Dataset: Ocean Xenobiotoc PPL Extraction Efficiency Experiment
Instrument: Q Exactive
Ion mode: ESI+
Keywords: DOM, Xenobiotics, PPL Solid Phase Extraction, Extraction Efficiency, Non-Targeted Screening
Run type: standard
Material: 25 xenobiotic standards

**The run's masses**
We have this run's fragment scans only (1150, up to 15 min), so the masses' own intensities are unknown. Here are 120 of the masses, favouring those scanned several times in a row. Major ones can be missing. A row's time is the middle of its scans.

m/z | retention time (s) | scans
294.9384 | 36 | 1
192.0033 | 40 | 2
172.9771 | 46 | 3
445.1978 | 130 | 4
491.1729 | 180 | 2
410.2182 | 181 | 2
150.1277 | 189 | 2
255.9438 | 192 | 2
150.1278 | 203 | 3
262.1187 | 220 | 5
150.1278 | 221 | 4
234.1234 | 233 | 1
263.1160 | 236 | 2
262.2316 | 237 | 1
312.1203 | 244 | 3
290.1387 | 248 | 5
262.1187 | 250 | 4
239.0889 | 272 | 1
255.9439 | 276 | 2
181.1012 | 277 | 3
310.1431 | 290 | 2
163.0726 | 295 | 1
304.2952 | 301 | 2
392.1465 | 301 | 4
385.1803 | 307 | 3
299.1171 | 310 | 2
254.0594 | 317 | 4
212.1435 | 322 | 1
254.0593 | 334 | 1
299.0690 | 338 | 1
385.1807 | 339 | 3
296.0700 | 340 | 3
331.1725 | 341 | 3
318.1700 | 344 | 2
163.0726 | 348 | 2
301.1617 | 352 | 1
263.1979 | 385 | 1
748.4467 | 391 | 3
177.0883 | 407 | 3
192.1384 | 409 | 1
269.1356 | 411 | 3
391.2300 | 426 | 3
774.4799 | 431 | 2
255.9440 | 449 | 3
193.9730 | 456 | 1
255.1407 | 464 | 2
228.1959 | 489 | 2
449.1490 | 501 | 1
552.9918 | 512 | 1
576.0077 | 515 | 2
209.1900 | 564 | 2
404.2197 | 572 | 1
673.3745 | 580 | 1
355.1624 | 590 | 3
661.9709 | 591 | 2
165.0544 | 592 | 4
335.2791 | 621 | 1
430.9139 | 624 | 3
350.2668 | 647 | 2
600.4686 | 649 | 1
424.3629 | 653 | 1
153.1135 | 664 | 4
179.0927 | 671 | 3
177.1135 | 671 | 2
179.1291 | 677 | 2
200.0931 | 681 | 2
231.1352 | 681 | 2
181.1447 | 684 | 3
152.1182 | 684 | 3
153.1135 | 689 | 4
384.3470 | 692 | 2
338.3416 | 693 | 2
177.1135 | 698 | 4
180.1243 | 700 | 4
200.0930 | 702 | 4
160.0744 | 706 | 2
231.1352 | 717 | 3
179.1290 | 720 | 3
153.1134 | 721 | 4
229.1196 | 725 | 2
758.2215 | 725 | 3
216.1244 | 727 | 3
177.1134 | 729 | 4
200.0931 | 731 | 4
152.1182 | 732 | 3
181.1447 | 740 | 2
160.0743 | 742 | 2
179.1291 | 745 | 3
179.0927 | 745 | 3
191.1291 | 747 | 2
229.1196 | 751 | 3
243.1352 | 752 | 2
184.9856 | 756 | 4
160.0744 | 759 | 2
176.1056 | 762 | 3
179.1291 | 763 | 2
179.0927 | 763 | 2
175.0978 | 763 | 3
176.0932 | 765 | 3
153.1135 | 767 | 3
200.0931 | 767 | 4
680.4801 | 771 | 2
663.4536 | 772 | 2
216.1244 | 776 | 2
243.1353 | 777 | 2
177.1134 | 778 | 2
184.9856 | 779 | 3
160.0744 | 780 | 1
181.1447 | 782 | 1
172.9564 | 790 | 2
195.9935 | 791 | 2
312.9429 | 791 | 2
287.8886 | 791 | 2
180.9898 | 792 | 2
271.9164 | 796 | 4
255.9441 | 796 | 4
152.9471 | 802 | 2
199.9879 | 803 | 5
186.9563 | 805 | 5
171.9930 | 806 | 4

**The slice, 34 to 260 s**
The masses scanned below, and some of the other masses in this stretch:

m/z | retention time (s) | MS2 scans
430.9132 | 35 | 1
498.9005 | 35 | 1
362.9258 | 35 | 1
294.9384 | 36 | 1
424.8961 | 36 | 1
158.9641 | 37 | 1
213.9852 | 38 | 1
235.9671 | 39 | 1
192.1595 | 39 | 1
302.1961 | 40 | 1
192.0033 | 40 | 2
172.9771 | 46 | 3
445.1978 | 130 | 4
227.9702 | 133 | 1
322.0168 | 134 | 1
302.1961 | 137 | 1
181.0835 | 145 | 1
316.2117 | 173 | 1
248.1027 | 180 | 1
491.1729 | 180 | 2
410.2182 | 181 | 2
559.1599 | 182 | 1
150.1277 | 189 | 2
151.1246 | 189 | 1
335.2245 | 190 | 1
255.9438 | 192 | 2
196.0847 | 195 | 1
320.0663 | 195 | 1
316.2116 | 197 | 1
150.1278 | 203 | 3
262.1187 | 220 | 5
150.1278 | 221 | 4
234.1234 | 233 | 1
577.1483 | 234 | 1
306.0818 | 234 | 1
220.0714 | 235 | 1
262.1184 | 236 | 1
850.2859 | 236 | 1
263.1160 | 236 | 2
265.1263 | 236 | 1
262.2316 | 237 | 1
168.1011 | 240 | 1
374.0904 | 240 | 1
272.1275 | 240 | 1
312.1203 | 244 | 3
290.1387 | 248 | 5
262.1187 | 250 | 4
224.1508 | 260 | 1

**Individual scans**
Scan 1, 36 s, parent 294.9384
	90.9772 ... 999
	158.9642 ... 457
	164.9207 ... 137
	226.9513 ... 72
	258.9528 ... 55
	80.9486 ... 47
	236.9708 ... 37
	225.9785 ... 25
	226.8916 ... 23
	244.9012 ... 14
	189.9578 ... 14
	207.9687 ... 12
Reads as salt cluster ion.

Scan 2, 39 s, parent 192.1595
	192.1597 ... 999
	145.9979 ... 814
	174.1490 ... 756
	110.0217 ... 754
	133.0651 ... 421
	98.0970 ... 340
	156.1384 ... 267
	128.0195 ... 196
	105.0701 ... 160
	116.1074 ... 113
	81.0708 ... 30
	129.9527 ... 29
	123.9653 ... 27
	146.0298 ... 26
Composition C9H22NO3+; not identified further.

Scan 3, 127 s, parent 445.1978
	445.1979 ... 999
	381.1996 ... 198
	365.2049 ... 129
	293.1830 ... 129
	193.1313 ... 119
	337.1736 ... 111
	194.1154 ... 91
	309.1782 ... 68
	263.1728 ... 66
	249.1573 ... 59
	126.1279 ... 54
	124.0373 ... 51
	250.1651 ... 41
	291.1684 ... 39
C18H34N2NaO7S+; most likely C18H34N2O7S as [M+Na]+. No structure assigned. Likely class: Carboxylic acids and derivatives.
Peak formulas, by exact mass:
- 124.0373 = C4H7NNaO2+
- 126.1279 = C8H16N+
- 193.1313 = C9H18N2NaO+
- 194.1154 = C9H17NNaO2+
- 249.1573 = C12H22N2NaO2+
- 250.1651 = C11H24NO5+
- 263.1728 = C13H24N2NaO2+
- 291.1684 = C14H24N2NaO3+
- 309.1782 = C14H26N2NaO4+
- 337.1736 = C15H26N2NaO5+
- 365.2049 = C17H30N2NaO5+ (loss of CH4O2S)
- 381.1996 = C17H30N2NaO6+ (loss of CH4OS)
- 445.1979 = C18H34N2NaO7S+ precursor
Possible structures for C18H34N2O7S [M+Na]+ (probability):
- Lincomycin sulfoxide, CCCC1CC(C(=O)NC(C(C)O)C2OC([S+](C)[O-])C(O)C(O)C2O)N(C)C1 49%
- none of these 51%

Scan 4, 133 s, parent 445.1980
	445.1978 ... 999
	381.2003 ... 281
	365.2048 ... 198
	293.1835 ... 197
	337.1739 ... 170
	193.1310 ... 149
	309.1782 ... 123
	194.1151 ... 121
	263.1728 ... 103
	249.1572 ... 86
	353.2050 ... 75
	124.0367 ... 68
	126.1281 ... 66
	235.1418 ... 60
C18H34N2NaO7S+; most likely C18H34N2O7S as [M+Na]+. No structure assigned. Likely class: Carboxylic acids and derivatives.
Peak formulas, by exact mass:
- 124.0367 = C4H7NNaO2+
- 126.1281 = C8H16N+
- 193.1310 = C9H18N2NaO+
- 194.1151 = C9H17NNaO2+
- 235.1418 = C11H20N2NaO2+
- 249.1572 = C12H22N2NaO2+
- 263.1728 = C13H24N2NaO2+
- 293.1835 = C14H26N2NaO3+
- 309.1782 = C14H26N2NaO4+
- 337.1739 = C15H26N2NaO5+
- 353.2050 = C16H30N2NaO5+ (loss of C2H4O2S)
- 365.2048 = C17H30N2NaO5+ (loss of CH4O2S)
- 381.2003 = C17H30N2NaO6+ (loss of CH4OS)
- 445.1978 = C18H34N2NaO7S+ precursor
Possible structures for C18H34N2O7S [M+Na]+ (probability):
- Lincomycin sulfoxide, CCCC1CC(C(=O)NC(C(C)O)C2OC([S+](C)[O-])C(O)C(O)C2O)N(C)C1 49%
- none of these 51%

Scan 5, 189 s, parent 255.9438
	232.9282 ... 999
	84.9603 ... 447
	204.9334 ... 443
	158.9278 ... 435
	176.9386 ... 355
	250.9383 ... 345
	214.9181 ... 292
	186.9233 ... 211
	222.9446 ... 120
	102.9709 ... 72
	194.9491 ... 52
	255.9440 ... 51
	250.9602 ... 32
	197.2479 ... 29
Reads as inorganic or metal-containing ion.

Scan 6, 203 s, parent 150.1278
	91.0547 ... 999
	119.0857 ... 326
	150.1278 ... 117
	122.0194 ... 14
Composition C10H16N+; not identified further. Likely class: Benzene and substituted derivatives.
Peak formulas, by exact mass:
- 91.0547 = C7H7+ (loss of C3H9N)
- 119.0857 = C9H11+ (loss of CH5N)
- 150.1278 = C10H16N+ precursor

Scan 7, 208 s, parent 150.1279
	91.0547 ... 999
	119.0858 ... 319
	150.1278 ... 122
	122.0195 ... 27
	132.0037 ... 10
Composition C10H16N+; not identified further. Likely class: Benzene and substituted derivatives.
Peak formulas, by exact mass:
- 91.0547 = C7H7+ (loss of C3H9N)
- 119.0858 = C9H11+ (loss of CH5N)
- 150.1278 = C10H16N+ precursor

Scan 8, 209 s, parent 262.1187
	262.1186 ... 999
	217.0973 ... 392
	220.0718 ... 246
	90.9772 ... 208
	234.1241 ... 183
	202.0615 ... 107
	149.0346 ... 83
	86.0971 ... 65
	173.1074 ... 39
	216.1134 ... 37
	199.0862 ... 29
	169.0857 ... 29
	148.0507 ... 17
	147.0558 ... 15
Putatively Imazapyr (C13H15N3O3, [M+H]+): CC(C)C1(C)N=C(c2ncccc2C(=O)O)NC1=O.
Peak formulas, by exact mass:
- 86.0971 = C5H12N+
- 147.0558 = C8H7N2O+
- 148.0507 = C7H6N3O+
- 149.0346 = C7H5N2O2+
- 173.1074 = C11H13N2+ (loss of C2H3NO3)
- 199.0862 = C12H11N2O+ (loss of CH5NO2)
- 202.0615 = C10H8N3O2+ (loss of C3H8O)
- 216.1134 = C12H14N3O+ (loss of CH2O2)
- 217.0973 = C12H13N2O2+ (loss of CH3NO)
- 220.0718 = C10H10N3O3+ (loss of C3H6)
- 234.1241 = C12H16N3O2+ (loss of CO)
- 262.1186 = C13H16N3O3+ precursor

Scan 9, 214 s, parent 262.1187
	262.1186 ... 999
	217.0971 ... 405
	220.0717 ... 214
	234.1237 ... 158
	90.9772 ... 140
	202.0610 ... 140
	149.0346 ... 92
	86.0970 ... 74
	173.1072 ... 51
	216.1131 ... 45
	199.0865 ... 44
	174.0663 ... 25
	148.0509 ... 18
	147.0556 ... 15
Imazapyr, C13H15N3O3, [M+H]+, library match (level 2). SMILES CC(C)C1(C)N=C(c2ncccc2C(=O)O)NC1=O.
Peak formulas, by exact mass:
- 86.0970 = C5H12N+
- 147.0556 = C8H7N2O+
- 148.0509 = C7H6N3O+
- 149.0346 = C7H5N2O2+
- 173.1072 = C11H13N2+ (loss of C2H3NO3)
- 174.0663 = C9H8N3O+ (loss of C4H8O2)
- 199.0865 = C12H11N2O+ (loss of CH5NO2)
- 202.0610 = C10H8N3O2+ (loss of C3H8O)
- 216.1131 = C12H14N3O+ (loss of CH2O2)
- 217.0971 = C12H13N2O2+ (loss of CH3NO)
- 220.0717 = C10H10N3O3+ (loss of C3H6)
- 234.1237 = C12H16N3O2+ (loss of CO)
- 262.1186 = C13H16N3O3+ precursor

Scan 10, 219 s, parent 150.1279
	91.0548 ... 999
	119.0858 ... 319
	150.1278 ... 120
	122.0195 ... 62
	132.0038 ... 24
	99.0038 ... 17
Composition C10H16N+; not identified further. Likely class: Benzene and substituted derivatives.
Peak formulas, by exact mass:
- 91.0548 = C7H7+ (loss of C3H9N)
- 119.0858 = C9H11+ (loss of CH5N)
- 150.1278 = C10H16N+ precursor

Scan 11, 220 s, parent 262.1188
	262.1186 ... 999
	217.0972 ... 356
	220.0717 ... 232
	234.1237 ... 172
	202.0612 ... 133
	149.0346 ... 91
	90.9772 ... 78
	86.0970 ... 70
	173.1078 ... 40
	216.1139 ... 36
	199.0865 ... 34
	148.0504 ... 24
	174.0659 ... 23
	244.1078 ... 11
Neutral formula C13H15N3O3 ([M+H]+); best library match Imazapyr, SMILES C(C)(C)C1(C)N=C(c2ncccc2C(=O)O)NC1=O. Stereochemistry is not determined.
Peak formulas, by exact mass:
- 86.0970 = C5H12N+
- 148.0504 = C7H6N3O+
- 149.0346 = C7H5N2O2+
- 173.1078 = C11H13N2+ (loss of C2H3NO3)
- 174.0659 = C9H8N3O+ (loss of C4H8O2)
- 199.0865 = C12H11N2O+ (loss of CH5NO2)
- 202.0612 = C10H8N3O2+ (loss of C3H8O)
- 216.1139 = C12H14N3O+ (loss of CH2O2)
- 217.0972 = C12H13N2O2+ (loss of CH3NO)
- 220.0717 = C10H10N3O3+ (loss of C3H6)
- 234.1237 = C12H16N3O2+ (loss of CO)
- 244.1078 = C13H14N3O2+ (loss of H2O)
- 262.1186 = C13H16N3O3+ precursor

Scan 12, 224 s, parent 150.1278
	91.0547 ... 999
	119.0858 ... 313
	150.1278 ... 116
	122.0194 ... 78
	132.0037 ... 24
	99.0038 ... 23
Composition C10H16N+; not identified further. Likely class: Benzene and substituted derivatives.
Peak formulas, by exact mass:
- 91.0547 = C7H7+ (loss of C3H9N)
- 119.0858 = C9H11+ (loss of CH5N)
- 150.1278 = C10H16N+ precursor

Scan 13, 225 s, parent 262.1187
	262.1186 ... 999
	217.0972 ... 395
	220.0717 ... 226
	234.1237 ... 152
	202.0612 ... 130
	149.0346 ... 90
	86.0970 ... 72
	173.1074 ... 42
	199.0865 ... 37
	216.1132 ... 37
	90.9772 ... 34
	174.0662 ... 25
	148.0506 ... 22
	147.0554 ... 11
Imazapyr, C13H15N3O3, [M+H]+, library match (level 2). SMILES CC(C)C1(C)N=C(c2ncccc2C(=O)O)NC1=O.
Peak formulas, by exact mass:
- 86.0970 = C5H12N+
- 147.0554 = C8H7N2O+
- 148.0506 = C7H6N3O+
- 149.0346 = C7H5N2O2+
- 173.1074 = C11H13N2+ (loss of C2H3NO3)
- 174.0662 = C9H8N3O+ (loss of C4H8O2)
- 199.0865 = C12H11N2O+ (loss of CH5NO2)
- 202.0612 = C10H8N3O2+ (loss of C3H8O)
- 216.1132 = C12H14N3O+ (loss of CH2O2)
- 217.0972 = C12H13N2O2+ (loss of CH3NO)
- 220.0717 = C10H10N3O3+ (loss of C3H6)
- 234.1237 = C12H16N3O2+ (loss of CO)
- 262.1186 = C13H16N3O3+ precursor

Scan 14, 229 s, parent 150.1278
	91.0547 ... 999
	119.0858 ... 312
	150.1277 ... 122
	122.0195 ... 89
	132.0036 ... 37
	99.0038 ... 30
Composition C10H16N+; not identified further. Likely class: Benzene and substituted derivatives.
Peak formulas, by exact mass:
- 91.0547 = C7H7+ (loss of C3H9N)
- 119.0858 = C9H11+ (loss of CH5N)
- 150.1277 = C10H16N+ precursor

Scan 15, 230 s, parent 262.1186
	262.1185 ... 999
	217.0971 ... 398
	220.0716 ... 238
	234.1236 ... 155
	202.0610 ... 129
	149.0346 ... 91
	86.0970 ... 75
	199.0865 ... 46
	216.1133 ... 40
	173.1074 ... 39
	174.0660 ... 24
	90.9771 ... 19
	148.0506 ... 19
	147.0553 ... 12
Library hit: Imazapyr; C13H15N3O3; [M+H]+; CC(C)C1(C)N=C(c2ncccc2C(=O)O)NC1=O. Regioisomers cannot be ruled out by MS2.
Peak formulas, by exact mass:
- 86.0970 = C5H12N+
- 147.0553 = C8H7N2O+
- 148.0506 = C7H6N3O+
- 149.0346 = C7H5N2O2+
- 173.1074 = C11H13N2+ (loss of C2H3NO3)
- 174.0660 = C9H8N3O+ (loss of C4H8O2)
- 199.0865 = C12H11N2O+ (loss of CH5NO2)
- 202.0610 = C10H8N3O2+ (loss of C3H8O)
- 216.1133 = C12H14N3O+ (loss of CH2O2)
- 217.0971 = C12H13N2O2+ (loss of CH3NO)
- 220.0716 = C10H10N3O3+ (loss of C3H6)
- 234.1236 = C12H16N3O2+ (loss of CO)
- 262.1185 = C13H16N3O3+ precursor

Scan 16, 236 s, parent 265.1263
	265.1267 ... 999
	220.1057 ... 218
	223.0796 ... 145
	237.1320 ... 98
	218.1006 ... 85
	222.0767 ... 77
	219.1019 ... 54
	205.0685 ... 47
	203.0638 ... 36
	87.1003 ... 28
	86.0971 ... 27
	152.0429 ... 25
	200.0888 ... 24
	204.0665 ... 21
Tentative composition C14H18NO4+. What was isolated is the M+1 isotope of that ion.

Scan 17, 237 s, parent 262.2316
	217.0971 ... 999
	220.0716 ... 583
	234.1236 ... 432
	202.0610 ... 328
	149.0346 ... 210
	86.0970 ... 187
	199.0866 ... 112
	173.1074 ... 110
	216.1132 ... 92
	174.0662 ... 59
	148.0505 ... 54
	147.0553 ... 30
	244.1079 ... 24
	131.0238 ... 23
Low-mass fragments fit 86.0970 C5H12N+. No confident formula. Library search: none.

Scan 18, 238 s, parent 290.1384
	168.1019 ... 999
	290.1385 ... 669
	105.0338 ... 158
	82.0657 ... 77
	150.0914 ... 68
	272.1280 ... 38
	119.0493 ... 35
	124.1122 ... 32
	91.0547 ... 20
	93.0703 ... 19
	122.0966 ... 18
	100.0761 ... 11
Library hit: Benzoylecgonine; C16H19NO4; [M+H]+; CN1C2CCC1C(C(=O)O)C(OC(=O)c1ccccc1)C2. Belongs to Benzenoids > Benzene and substituted derivatives.
Peak formulas, by exact mass:
- 82.0657 = C5H8N+
- 91.0547 = C7H7+
- 93.0703 = C7H9+
- 100.0761 = C5H10NO+
- 105.0338 = C7H5O+ benzoyl
- 119.0493 = C8H7O+
- 122.0966 = C8H12N+
- 124.1122 = C8H14N+
- 150.0914 = C9H12NO+
- 168.1019 = C9H14NO2+ (piece *C1CC2CCC(C1C(=O)O)N2C)
- 272.1280 = C16H18NO3+ (loss of H2O)
- 290.1385 = C16H20NO4+ precursor

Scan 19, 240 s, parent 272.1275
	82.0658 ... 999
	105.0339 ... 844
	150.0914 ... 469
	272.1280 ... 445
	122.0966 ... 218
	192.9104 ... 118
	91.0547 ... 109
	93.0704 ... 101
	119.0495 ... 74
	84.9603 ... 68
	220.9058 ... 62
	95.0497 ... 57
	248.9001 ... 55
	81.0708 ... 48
Composition C16H18NO3+; not identified further. Likely class: Benzene and substituted derivatives.
Peak formulas, by exact mass:
- 81.0708 = C6H9+
- 82.0658 = C5H8N+
- 91.0547 = C7H7+
- 93.0704 = C7H9+
- 95.0497 = C6H7O+
- 105.0339 = C7H5O+
- 119.0495 = C8H7O+
- 122.0966 = C8H12N+
- 150.0914 = C9H12NO+
- 272.1280 = C16H18NO3+ precursor

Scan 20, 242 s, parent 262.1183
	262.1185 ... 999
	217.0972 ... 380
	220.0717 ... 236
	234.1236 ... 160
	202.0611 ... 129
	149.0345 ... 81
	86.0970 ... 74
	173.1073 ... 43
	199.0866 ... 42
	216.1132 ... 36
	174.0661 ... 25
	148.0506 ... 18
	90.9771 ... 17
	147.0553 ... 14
[M+H]+, C13H15N3O3, CC(C)C1(C)N=C(c2ncccc2C(=O)O)NC1=O, Imazapyr [level 2] Stereochemistry is not determined.
Peak formulas, by exact mass:
- 86.0970 = C5H12N+
- 147.0553 = C8H7N2O+
- 148.0506 = C7H6N3O+
- 149.0345 = C7H5N2O2+
- 173.1073 = C11H13N2+ (loss of C2H3NO3)
- 174.0661 = C9H8N3O+ (loss of C4H8O2)
- 199.0866 = C12H11N2O+ (loss of CH5NO2)
- 202.0611 = C10H8N3O2+ (loss of C3H8O)
- 216.1132 = C12H14N3O+ (loss of CH2O2)
- 217.0972 = C12H13N2O2+ (loss of CH3NO)
- 220.0717 = C10H10N3O3+ (loss of C3H6)
- 234.1236 = C12H16N3O2+ (loss of CO)
- 262.1185 = C13H16N3O3+ precursor

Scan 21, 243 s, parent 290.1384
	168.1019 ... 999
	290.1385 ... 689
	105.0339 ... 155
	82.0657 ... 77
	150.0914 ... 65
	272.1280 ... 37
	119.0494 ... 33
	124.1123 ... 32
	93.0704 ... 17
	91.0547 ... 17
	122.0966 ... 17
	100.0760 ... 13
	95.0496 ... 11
Putatively Benzoylecgonine (C16H19NO4, [M+H]+): CN1C2CCC1C(C(=O)O)C(OC(=O)c1ccccc1)C2. Compound class: Benzenoids > Benzene and substituted derivatives.
Peak formulas, by exact mass:
- 82.0657 = C5H8N+
- 91.0547 = C7H7+
- 93.0704 = C7H9+
- 100.0760 = C5H10NO+
- 105.0339 = C7H5O+ benzoyl
- 119.0494 = C8H7O+
- 122.0966 = C8H12N+
- 124.1123 = C8H14N+
- 150.0914 = C9H12NO+
- 168.1019 = C9H14NO2+ (piece *C1CC2CCC(C1C(=O)O)N2C)
- 272.1280 = C16H18NO3+ (loss of H2O)
- 290.1385 = C16H20NO4+ precursor

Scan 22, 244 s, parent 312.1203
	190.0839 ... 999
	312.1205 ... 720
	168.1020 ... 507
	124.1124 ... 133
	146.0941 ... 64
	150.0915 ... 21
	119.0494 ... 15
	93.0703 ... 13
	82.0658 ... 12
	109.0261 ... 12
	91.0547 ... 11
Elutes with scan 18, and together they fit one molecule, C16H19NO4, as [M+H]+ there and [M+Na]+ here. [M+Na]+ of C16H19NO4: Benzoylecgonine, CN1C2CCC1C(C(=O)O)C(OC(=O)c1ccccc1)C2. Likely class: Benzene and substituted derivatives.
Peak formulas, by exact mass:
- 124.1124 = C8H14N+
- 146.0941 = C8H13NNa+
- 168.1020 = C9H14NO2+ (piece *C1CC2CCC(C1C(=O)O)N2C)
- 190.0839 = C9H13NNaO2+
- 312.1205 = C16H19NNaO4+ precursor
Possible structures for C16H19NO4 [M+Na]+ (probability):
- Benzoylecgonine, CN1C2CCC1C(C(=O)O)C(OC(=O)c1ccccc1)C2 93%
- none of these 7%

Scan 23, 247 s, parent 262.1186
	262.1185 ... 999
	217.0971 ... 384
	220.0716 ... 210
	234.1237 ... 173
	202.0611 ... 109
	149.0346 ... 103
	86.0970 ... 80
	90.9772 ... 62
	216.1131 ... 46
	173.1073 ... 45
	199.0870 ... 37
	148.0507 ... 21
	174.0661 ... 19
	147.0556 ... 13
C13H15N3O3, seen as [M+H]+. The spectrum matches Imazapyr, CC(C)C1(C)N=C(c2ncccc2C(=O)O)NC1=O (MSI level 2). Isomers are not excluded.
Peak formulas, by exact mass:
- 86.0970 = C5H12N+
- 147.0556 = C8H7N2O+
- 148.0507 = C7H6N3O+
- 149.0346 = C7H5N2O2+
- 173.1073 = C11H13N2+ (loss of C2H3NO3)
- 174.0661 = C9H8N3O+ (loss of C4H8O2)
- 199.0870 = C12H11N2O+ (loss of CH5NO2)
- 202.0611 = C10H8N3O2+ (loss of C3H8O)
- 216.1131 = C12H14N3O+ (loss of CH2O2)
- 217.0971 = C12H13N2O2+ (loss of CH3NO)
- 220.0716 = C10H10N3O3+ (loss of C3H6)
- 234.1237 = C12H16N3O2+ (loss of CO)
- 262.1185 = C13H16N3O3+ precursor

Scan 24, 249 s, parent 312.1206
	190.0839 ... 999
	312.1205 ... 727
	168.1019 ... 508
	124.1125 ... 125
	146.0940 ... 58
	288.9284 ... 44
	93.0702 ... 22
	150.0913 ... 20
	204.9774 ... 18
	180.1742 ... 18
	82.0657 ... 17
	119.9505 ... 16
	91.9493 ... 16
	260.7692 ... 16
Elutes with scan 18, and the two masses fit one molecule, C16H19NO4, as [M+H]+ there and [M+Na]+ here. [M+Na]+ of C16H19NO4: Benzoylecgonine, CN1C2CCC1C(C(=O)O)C(OC(=O)c1ccccc1)C2. Likely class: Benzene and substituted derivatives.
Peak formulas, by exact mass:
- 124.1125 = C8H14N+
- 146.0940 = C8H13NNa+
- 168.1019 = C9H14NO2+ (piece *C1CC2CCC(C1C(=O)O)N2C)
- 190.0839 = C9H13NNaO2+
- 312.1205 = C16H19NNaO4+ precursor
Possible structures for C16H19NO4 [M+Na]+ (probability):
- Benzoylecgonine, CN1C2CCC1C(C(=O)O)C(OC(=O)c1ccccc1)C2 93%
- none of these 7%

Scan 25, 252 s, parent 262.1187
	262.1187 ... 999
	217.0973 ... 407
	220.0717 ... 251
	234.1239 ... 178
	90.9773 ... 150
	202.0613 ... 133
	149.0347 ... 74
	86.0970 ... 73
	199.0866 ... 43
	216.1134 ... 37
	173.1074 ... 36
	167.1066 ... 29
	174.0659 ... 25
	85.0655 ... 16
[M+H]+, C13H15N3O3, CC(C)C1(C)N=C(c2ncccc2C(=O)O)NC1=O, Imazapyr [level 2].
Peak formulas, by exact mass:
- 86.0970 = C5H12N+
- 149.0347 = C7H5N2O2+
- 173.1074 = C11H13N2+ (loss of C2H3NO3)
- 174.0659 = C9H8N3O+ (loss of C4H8O2)
- 199.0866 = C12H11N2O+ (loss of CH5NO2)
- 202.0613 = C10H8N3O2+ (loss of C3H8O)
- 216.1134 = C12H14N3O+ (loss of CH2O2)
- 217.0973 = C12H13N2O2+ (loss of CH3NO)
- 220.0717 = C10H10N3O3+ (loss of C3H6)
- 234.1239 = C12H16N3O2+ (loss of CO)
- 262.1187 = C13H16N3O3+ precursor

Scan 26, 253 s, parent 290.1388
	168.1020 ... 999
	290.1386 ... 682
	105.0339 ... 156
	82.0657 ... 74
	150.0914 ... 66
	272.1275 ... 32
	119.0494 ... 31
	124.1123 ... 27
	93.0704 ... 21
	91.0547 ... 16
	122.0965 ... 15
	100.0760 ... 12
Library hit: Benzoylecgonine; C16H19NO4; [M+H]+; CN1C2CCC1C(C(=O)O)C(OC(=O)c1ccccc1)C2. Compound class: Benzenoids > Benzene and substituted derivatives.
Peak formulas, by exact mass:
- 82.0657 = C5H8N+
- 91.0547 = C7H7+
- 93.0704 = C7H9+
- 100.0760 = C5H10NO+
- 105.0339 = C7H5O+ benzoyl
- 119.0494 = C8H7O+
- 122.0965 = C8H12N+
- 124.1123 = C8H14N+
- 150.0914 = C9H12NO+
- 168.1020 = C9H14NO2+ (piece *C1CC2CCC(C1C(=O)O)N2C)
- 290.1386 = C16H20NO4+ precursor

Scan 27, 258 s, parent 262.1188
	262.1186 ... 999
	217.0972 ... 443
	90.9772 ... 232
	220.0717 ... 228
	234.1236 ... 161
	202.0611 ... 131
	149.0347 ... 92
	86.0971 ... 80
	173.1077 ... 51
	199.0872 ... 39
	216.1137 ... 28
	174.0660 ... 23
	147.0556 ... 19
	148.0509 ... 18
Imazapyr, C13H15N3O3, [M+H]+, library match (level 2). SMILES CC(C)C1(C)N=C(c2ncccc2C(=O)O)NC1=O No standard was run, so an isomer is possible.
Peak formulas, by exact mass:
- 86.0971 = C5H12N+
- 147.0556 = C8H7N2O+
- 148.0509 = C7H6N3O+
- 149.0347 = C7H5N2O2+
- 173.1077 = C11H13N2+ (loss of C2H3NO3)
- 174.0660 = C9H8N3O+ (loss of C4H8O2)
- 199.0872 = C12H11N2O+ (loss of CH5NO2)
- 202.0611 = C10H8N3O2+ (loss of C3H8O)
- 216.1137 = C12H14N3O+ (loss of CH2O2)
- 217.0972 = C12H13N2O2+ (loss of CH3NO)
- 220.0717 = C10H10N3O3+ (loss of C3H6)
- 234.1236 = C12H16N3O2+ (loss of CO)
- 262.1186 = C13H16N3O3+ precursor

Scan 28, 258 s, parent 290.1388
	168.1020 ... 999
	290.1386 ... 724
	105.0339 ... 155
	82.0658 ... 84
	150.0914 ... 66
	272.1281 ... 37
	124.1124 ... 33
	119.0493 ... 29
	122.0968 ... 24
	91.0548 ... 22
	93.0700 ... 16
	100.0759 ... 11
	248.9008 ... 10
Putatively Benzoylecgonine (C16H19NO4, [M+H]+): CN1C2CCC1C(C(=O)O)C(OC(=O)c1ccccc1)C2. Belongs to Benzenoids / Benzene and substituted derivatives.
Peak formulas, by exact mass:
- 82.0658 = C5H8N+
- 91.0548 = C7H7+
- 93.0700 = C7H9+
- 100.0759 = C5H10NO+
- 105.0339 = C7H5O+ benzoyl
- 119.0493 = C8H7O+
- 122.0968 = C8H12N+
- 124.1124 = C8H14N+
- 150.0914 = C9H12NO+
- 168.1020 = C9H14NO2+ (piece *C1CC2CCC(C1C(=O)O)N2C)
- 272.1281 = C16H18NO3+ (loss of H2O)
- 290.1386 = C16H20NO4+ precursor

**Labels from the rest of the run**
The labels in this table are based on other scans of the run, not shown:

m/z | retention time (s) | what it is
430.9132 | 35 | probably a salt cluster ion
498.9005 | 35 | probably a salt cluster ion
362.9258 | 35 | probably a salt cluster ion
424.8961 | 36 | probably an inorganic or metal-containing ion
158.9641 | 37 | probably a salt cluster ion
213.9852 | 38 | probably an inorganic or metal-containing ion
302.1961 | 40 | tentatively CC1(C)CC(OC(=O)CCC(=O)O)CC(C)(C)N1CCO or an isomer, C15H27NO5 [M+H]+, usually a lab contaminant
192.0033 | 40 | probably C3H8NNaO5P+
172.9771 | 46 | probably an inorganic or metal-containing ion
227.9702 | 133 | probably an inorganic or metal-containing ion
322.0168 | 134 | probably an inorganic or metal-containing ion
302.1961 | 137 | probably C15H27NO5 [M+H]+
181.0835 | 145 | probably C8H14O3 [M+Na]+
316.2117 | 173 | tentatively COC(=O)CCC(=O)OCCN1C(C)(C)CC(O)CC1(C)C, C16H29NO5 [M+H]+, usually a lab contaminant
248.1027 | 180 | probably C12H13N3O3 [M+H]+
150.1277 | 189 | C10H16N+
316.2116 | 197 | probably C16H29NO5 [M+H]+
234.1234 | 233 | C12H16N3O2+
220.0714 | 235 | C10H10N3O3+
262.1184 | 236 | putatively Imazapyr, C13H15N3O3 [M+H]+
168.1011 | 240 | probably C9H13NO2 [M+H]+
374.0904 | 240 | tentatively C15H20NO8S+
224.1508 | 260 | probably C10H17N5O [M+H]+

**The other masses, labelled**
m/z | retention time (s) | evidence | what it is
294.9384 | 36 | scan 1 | probably a salt cluster ion
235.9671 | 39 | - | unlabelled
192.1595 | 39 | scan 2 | probably C9H22NO3+
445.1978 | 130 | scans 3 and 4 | probably C18H34N2O7S [M+Na]+
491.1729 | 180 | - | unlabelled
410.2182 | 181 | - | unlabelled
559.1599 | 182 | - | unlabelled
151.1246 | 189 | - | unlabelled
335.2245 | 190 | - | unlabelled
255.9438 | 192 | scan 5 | probably an inorganic or metal-containing ion
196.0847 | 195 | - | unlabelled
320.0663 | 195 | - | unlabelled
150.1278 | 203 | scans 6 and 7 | C10H16N+
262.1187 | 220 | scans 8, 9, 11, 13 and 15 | putatively Imazapyr, C13H15N3O3 [M+H]+
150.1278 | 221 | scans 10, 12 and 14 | C10H16N+
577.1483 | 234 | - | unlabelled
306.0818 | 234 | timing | probably [M+2Na-H]+ of the molecule that gives 262.1184 (putatively Imazapyr)
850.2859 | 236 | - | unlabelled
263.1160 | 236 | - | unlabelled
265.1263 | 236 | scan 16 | perhaps an isotope peak of C14H18NO4+
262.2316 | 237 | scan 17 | unlabelled
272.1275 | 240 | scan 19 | C16H18NO3+
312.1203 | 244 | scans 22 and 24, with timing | probably [M+Na]+ of the molecule that gives 290.1387 (putatively Benzoylecgonine)
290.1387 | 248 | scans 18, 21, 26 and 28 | putatively Benzoylecgonine, C16H19NO4 [M+H]+
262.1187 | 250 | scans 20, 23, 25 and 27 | putatively Imazapyr, C13H15N3O3 [M+H]+

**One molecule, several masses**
- At 236 s, 2 masses probably come from one molecule, putatively Imazapyr (C13H15N3O3): 262.1184 [M+H]+ and 306.0818 [M+2Na-H]+.
- At 248 s, 2 masses probably come from one molecule, putatively Benzoylecgonine (C16H19NO4): 290.1387 [M+H]+ and 312.1203 [M+Na]+.